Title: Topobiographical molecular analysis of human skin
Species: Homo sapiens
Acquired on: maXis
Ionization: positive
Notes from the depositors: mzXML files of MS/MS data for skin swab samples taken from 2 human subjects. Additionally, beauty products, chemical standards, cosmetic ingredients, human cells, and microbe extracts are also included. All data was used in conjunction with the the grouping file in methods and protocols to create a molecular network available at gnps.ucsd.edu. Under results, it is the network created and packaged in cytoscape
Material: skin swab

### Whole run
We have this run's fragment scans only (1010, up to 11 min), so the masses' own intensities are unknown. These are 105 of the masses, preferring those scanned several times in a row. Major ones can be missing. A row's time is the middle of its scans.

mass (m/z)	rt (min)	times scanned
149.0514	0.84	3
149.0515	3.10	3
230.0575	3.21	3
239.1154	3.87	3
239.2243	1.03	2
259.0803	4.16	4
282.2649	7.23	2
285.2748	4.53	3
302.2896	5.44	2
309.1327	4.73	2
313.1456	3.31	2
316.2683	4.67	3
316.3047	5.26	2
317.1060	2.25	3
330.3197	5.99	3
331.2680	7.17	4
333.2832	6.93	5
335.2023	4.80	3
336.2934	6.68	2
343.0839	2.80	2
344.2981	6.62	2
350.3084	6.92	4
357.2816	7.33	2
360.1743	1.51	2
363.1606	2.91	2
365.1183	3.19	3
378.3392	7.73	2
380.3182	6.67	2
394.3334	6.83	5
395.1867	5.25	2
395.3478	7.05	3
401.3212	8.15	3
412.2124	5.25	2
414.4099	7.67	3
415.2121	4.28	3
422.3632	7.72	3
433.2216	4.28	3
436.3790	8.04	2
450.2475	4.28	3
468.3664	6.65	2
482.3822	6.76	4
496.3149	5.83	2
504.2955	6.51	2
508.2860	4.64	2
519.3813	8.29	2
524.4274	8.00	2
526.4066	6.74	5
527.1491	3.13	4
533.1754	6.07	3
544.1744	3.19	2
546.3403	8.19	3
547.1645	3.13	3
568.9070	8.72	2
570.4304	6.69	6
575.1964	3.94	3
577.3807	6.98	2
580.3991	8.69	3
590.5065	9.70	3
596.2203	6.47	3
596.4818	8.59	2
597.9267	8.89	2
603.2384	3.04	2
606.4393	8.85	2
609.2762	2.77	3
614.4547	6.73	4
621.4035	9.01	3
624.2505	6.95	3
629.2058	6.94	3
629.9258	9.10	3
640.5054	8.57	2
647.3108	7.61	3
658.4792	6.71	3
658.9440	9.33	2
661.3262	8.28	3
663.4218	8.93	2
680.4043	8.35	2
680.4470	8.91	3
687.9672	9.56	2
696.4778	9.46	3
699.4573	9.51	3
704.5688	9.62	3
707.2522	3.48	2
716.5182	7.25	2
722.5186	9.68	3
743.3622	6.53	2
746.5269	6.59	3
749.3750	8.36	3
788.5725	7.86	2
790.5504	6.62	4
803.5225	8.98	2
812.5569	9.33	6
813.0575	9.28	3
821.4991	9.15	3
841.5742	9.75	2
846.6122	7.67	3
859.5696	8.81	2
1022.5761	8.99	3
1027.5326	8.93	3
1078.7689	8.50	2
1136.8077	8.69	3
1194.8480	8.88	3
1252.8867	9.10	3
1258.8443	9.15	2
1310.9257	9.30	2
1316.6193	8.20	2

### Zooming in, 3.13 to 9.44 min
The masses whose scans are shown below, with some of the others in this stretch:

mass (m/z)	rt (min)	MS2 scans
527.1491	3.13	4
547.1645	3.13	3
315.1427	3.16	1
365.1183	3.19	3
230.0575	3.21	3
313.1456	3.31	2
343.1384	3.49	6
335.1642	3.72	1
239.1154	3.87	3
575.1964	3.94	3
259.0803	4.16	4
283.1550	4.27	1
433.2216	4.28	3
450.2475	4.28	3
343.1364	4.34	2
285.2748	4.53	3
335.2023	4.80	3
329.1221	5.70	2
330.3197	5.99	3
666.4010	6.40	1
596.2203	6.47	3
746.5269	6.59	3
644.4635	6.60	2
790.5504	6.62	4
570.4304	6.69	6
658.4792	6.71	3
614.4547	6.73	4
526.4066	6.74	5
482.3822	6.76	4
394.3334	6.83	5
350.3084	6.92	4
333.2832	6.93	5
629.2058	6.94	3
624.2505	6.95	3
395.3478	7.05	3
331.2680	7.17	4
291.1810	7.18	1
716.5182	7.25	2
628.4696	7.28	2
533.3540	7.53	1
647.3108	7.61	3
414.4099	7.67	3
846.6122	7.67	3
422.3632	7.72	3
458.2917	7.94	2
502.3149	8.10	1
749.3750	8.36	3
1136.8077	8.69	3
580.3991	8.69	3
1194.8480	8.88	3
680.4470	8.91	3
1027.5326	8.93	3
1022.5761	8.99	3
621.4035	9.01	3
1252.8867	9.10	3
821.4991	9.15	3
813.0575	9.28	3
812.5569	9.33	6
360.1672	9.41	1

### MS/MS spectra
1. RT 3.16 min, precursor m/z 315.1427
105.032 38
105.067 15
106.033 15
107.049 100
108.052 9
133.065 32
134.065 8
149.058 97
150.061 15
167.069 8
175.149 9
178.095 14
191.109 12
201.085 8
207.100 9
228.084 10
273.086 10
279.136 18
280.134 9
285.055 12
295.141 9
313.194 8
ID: Best ion formula, uncertain: C15H23O7+. (p = 0.58).
Peaks: m/z 207.100 C12H15O3+; m/z 175.149 C13H19+; m/z 167.069 C9H11O3+; m/z 149.058 C9H9O2+; m/z 133.065 C9H9O+; m/z 107.049 C7H7O+; m/z 105.032 C7H5O+

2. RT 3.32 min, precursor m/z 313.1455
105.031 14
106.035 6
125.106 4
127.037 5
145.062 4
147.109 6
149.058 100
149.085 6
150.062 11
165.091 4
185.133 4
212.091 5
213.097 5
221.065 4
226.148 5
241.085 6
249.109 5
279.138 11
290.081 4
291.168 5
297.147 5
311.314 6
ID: Best ion formula, uncertain: C19H21O4+. A better scan would help confirm this. (p = 0.73).
Peaks: m/z 249.109 C14H17O4+ (C5H4 lost); m/z 241.085 C15H13O3+ (C4H8O lost); m/z 185.133 C14H17+; m/z 165.091 C10H13O2+; m/z 149.058 C9H9O2+; m/z 127.037 C6H7O3+; m/z 105.031 C7H5O+

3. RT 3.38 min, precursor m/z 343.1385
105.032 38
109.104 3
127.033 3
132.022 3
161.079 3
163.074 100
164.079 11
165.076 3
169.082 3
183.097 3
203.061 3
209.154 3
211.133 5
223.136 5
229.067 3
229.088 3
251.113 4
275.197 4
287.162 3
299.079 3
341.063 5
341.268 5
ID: Best ion formula, uncertain: C16H23O8+. (p = 0.65).
Peaks: m/z 251.113 C10H19O7+ (C6H4O lost); m/z 211.133 C12H19O3+; m/z 163.074 C10H11O2+; m/z 105.032 C7H5O+
Structure candidates for C16H22O8 [M+H]+, most likely first: O=C(OCCCOC1OC(CO)C(O)C(O)C1O)c1ccccc1 (in silico) (10%); none of these (90%)

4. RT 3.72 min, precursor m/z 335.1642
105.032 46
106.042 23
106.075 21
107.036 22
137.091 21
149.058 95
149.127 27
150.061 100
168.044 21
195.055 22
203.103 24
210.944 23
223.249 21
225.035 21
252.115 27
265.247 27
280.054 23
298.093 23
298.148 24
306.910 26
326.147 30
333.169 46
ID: Best ion formula, uncertain: C20H24NaO3+. This ion alone may not settle the call. Some main peaks are unassigned, so the spectrum may be mixed.

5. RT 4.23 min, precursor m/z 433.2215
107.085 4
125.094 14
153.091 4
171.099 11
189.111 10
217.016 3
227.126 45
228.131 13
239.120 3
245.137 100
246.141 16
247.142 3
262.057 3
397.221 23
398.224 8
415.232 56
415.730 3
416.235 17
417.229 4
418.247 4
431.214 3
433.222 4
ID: Best ion formula, uncertain: C24H33O7+. The call may need more than this one scan. (p = 0.51).
Peaks: m/z 245.137 C12H21O5+; m/z 227.126 C12H19O4+; m/z 189.111 C9H17O4+; m/z 171.099 C9H15O3+; m/z 125.094 C8H13O+

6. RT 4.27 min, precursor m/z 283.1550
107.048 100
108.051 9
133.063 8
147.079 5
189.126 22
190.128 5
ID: Best ion formula, uncertain: C15H23O5+. (p = 0.61).
Peaks: m/z 189.126 C13H17O+ (C2H6O4 lost); m/z 147.079 C10H11O+; m/z 133.063 C9H9O+; m/z 107.048 C7H7O+

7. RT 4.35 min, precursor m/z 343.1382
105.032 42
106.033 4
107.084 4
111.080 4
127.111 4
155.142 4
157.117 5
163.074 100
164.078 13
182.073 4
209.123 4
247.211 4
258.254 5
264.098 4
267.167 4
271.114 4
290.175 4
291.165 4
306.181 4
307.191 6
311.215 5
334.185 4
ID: Best ion formula, uncertain: C16H23O8+. This ion alone may not settle the call. (p = 0.71).
Peaks: m/z 163.074 C10H11O2+; m/z 111.080 C7H11O+; m/z 105.032 C7H5O+

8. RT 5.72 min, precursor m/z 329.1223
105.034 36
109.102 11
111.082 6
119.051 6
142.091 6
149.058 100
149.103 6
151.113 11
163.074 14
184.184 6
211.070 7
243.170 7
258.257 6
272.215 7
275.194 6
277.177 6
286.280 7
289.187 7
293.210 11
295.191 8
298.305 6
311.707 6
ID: Ion C16H17N4O4+, likely [M+H]+ of C16H16N4O4; structure open. A better scan would help confirm this. (p = 0.74).
Peaks: m/z 211.070 C9H11N2O4+; m/z 163.074 C10H11O2+; m/z 111.082 C7H11O+; m/z 109.102 C8H13+; m/z 105.034 C7H5O+

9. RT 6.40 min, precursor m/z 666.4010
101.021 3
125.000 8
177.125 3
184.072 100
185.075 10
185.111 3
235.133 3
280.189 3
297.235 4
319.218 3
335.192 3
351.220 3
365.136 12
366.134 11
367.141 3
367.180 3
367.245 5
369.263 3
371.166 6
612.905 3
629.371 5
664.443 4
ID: Probably PC 24:2;O3, C32H60NO11P, as [M+H]+. (p = 0.83).
Peaks: m/z 371.166 C18H27O8+; m/z 367.245 C21H35O5+; m/z 184.072 C5H15NO4P+; m/z 125.000 C2H6O4P+

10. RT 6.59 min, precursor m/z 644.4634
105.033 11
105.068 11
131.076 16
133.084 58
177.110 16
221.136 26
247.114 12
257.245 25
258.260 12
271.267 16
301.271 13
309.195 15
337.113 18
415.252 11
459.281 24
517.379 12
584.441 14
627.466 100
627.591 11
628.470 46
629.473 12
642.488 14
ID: Best ion formula, uncertain: C37H62N3O6+. (p = 0.52).
Peaks: m/z 584.441 C35H58N3O4+ (C2H4O2 lost); m/z 517.379 C34H49N2O2+; m/z 459.281 C26H39N2O5+; m/z 415.252 C24H35N2O4+; m/z 337.113 C19H17N2O4+; m/z 309.195 C20H25N2O+; m/z 301.271 C18H37O3+; m/z 257.245 C16H33O2+; m/z 247.114 C11H19O6+; m/z 105.068 C8H9+; m/z 105.033 C7H5O+

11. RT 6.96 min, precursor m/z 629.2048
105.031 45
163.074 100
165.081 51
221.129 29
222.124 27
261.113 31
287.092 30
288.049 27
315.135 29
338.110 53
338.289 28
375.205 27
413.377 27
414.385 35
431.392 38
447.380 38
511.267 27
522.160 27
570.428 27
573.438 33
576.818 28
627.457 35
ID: Best ion formula, uncertain: C26H38NaO16+. This ion alone may not settle the call. (p = 0.76).
Peaks: m/z 287.092 C16H15O5+; m/z 261.113 C15H17O4+; m/z 163.074 C10H11O2+; m/z 105.031 C5H6NaO+

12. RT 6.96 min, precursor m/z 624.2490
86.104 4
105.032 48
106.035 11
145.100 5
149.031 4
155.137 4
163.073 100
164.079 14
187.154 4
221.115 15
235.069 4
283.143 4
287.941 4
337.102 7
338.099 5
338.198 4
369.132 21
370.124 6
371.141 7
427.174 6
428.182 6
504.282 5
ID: Best ion formula, uncertain: C26H42NO16+. A better scan would help confirm this. (p = 0.79).
Peaks: m/z 338.198 C18H28NO5+; m/z 338.099 C19H16NO5+; m/z 337.102 C20H17O5+; m/z 283.143 C22H19+; m/z 221.115 C13H17O3+; m/z 163.073 C10H11O2+; m/z 145.100 C11H13+; m/z 105.032 C7H5O+

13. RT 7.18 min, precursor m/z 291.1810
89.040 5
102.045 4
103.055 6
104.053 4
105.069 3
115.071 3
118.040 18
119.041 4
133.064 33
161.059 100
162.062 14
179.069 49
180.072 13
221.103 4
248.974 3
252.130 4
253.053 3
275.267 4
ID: Best ion formula, uncertain: C15H23N4O2+. (p = 0.55).
Peaks: m/z 221.103 C10H13N4O2+ (C5H10 lost); m/z 161.059 C10H9O2+; m/z 133.064 C9H9O+; m/z 118.040 C6H4N3+; m/z 103.055 C8H7+
Structure candidates for C15H22N4O2 [M+H]+, most likely first: COc1ccc(C=CC(=O)NCCCCNC(=N)N)cc1 (in silico) (16%); none of these (84%)

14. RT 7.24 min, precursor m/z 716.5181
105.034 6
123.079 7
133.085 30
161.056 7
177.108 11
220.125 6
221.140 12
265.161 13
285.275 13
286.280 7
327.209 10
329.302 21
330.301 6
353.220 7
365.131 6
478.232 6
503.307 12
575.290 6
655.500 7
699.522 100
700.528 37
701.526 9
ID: Best ion formula, uncertain: C35H74NO13+.

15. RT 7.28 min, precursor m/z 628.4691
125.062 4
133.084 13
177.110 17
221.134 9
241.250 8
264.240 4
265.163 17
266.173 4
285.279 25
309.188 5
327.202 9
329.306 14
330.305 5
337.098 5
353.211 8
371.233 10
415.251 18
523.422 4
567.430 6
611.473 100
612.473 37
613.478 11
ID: Best ion formula, uncertain: C34H66N3O5S+.

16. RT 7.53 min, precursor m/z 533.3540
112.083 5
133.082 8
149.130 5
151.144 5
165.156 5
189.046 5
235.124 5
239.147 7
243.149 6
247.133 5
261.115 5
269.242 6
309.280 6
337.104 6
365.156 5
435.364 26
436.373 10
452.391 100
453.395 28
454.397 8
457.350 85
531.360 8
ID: Best ion formula, uncertain: C24H54NO9S+. What was isolated is the M+1 isotope of that ion.

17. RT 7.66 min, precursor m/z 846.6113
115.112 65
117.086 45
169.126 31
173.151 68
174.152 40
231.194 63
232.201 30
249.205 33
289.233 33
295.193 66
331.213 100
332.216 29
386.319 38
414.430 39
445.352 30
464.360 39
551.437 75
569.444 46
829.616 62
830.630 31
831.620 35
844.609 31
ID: Best ion formula, uncertain: C46H89NO10P+. A better scan would help confirm this. (p = 0.67).
Peaks: m/z 551.437 C30H64O6P+; m/z 414.430 C26H56NO2+; m/z 289.233 C16H33O4+; m/z 249.205 C13H29O4+; m/z 231.194 C13H27O3+; m/z 173.151 C10H21O2+; m/z 115.112 C7H15O+

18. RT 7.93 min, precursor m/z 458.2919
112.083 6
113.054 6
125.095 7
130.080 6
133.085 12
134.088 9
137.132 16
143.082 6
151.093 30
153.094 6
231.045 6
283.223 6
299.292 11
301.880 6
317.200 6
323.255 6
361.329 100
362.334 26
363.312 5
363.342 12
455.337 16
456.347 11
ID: Best ion formula, uncertain: C25H41NNaO5+. This ion alone may not settle the call. Some main peaks are unassigned, so the spectrum may be mixed.

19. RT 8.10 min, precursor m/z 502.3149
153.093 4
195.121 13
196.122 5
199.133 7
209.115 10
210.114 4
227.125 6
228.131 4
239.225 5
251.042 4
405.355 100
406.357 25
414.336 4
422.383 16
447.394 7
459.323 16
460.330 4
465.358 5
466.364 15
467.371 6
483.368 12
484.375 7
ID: Best ion formula, uncertain: C27H45NNaO6+. This ion alone may not settle the call. Some main peaks are unassigned, so the spectrum may be mixed.

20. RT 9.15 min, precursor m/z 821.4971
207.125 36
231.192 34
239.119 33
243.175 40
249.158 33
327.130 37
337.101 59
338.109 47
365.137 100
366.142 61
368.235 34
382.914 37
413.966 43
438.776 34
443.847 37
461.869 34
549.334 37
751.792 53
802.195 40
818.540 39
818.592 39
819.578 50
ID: Best ion formula, uncertain: C43H74NaO13+. This ion alone may not settle the call.

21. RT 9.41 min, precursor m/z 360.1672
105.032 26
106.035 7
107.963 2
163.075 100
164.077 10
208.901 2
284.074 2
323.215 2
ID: Best ion formula, uncertain: C16H26NO8+. A better scan would help confirm this. (p = 0.58).
Peaks: m/z 163.075 C10H11O2+; m/z 105.032 C7H5O+

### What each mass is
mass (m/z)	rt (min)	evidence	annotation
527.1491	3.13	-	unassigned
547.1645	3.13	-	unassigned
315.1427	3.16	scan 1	tentatively C15H23O7+
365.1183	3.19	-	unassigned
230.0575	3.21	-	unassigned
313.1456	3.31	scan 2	tentatively C19H21O4+
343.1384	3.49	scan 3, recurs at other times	tentatively C16H23O8+ (perhaps background, or a peak's tail)
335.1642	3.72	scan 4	tentatively C20H24NaO3+ (the spectrum may be mixed)
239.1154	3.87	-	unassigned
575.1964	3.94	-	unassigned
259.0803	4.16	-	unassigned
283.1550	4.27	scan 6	tentatively C15H23O5+
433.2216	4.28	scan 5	tentatively C24H33O7+
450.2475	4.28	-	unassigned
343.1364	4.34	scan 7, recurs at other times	tentatively C16H23O8+ (perhaps background, or a peak's tail)
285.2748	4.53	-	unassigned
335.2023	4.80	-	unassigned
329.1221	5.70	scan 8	probably C16H16N4O4 [M+H]+
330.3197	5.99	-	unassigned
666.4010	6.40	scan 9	likely PC 24:2;O3, C32H60NO11P [M+H]+
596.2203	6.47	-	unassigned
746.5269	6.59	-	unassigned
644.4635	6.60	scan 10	tentatively C37H62N3O6+
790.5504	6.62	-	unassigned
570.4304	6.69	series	likely a PEG-type polymer or detergent, in a series with steps of C2H4O
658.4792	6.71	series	likely a PEG-type polymer or detergent, in a series with steps of C2H4O
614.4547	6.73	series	likely a PEG-type polymer or detergent, in a series with steps of C2H4O
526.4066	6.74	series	likely a PEG-type polymer or detergent, in a series with steps of C2H4O
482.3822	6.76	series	likely a PEG-type polymer or detergent, in a series with steps of C2H4O
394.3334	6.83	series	likely a PEG-type polymer or detergent, in a series with steps of C2H4O
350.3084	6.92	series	likely a PEG-type polymer or detergent, in a series with steps of C2H4O
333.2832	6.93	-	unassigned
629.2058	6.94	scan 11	tentatively C26H38NaO16+
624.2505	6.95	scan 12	tentatively C26H42NO16+
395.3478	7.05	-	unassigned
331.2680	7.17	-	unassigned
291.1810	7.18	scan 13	tentatively C15H23N4O2+
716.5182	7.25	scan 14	tentatively C35H74NO13+, in a PEG-type series, so probably a contaminant
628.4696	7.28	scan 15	tentatively C34H66N3O5S+
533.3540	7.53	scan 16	perhaps an isotope peak of C24H54NO9S+
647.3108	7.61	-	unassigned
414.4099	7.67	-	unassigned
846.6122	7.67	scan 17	tentatively C46H89NO10P+
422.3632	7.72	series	likely a PEG-type polymer or detergent, in a series with steps of C2H4O
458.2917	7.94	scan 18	tentatively C25H41NNaO5+ (the spectrum may be mixed)
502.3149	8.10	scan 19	tentatively C27H45NNaO6+ (the spectrum may be mixed)
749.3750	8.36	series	likely a PEG-type polymer or detergent, in a series with steps of C2H4O
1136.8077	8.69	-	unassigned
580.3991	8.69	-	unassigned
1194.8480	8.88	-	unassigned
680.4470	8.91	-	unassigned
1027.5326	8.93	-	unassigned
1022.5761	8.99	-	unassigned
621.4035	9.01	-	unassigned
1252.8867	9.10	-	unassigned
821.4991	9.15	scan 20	tentatively C43H74NaO13+
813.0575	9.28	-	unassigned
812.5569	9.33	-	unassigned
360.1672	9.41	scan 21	tentatively C16H26NO8+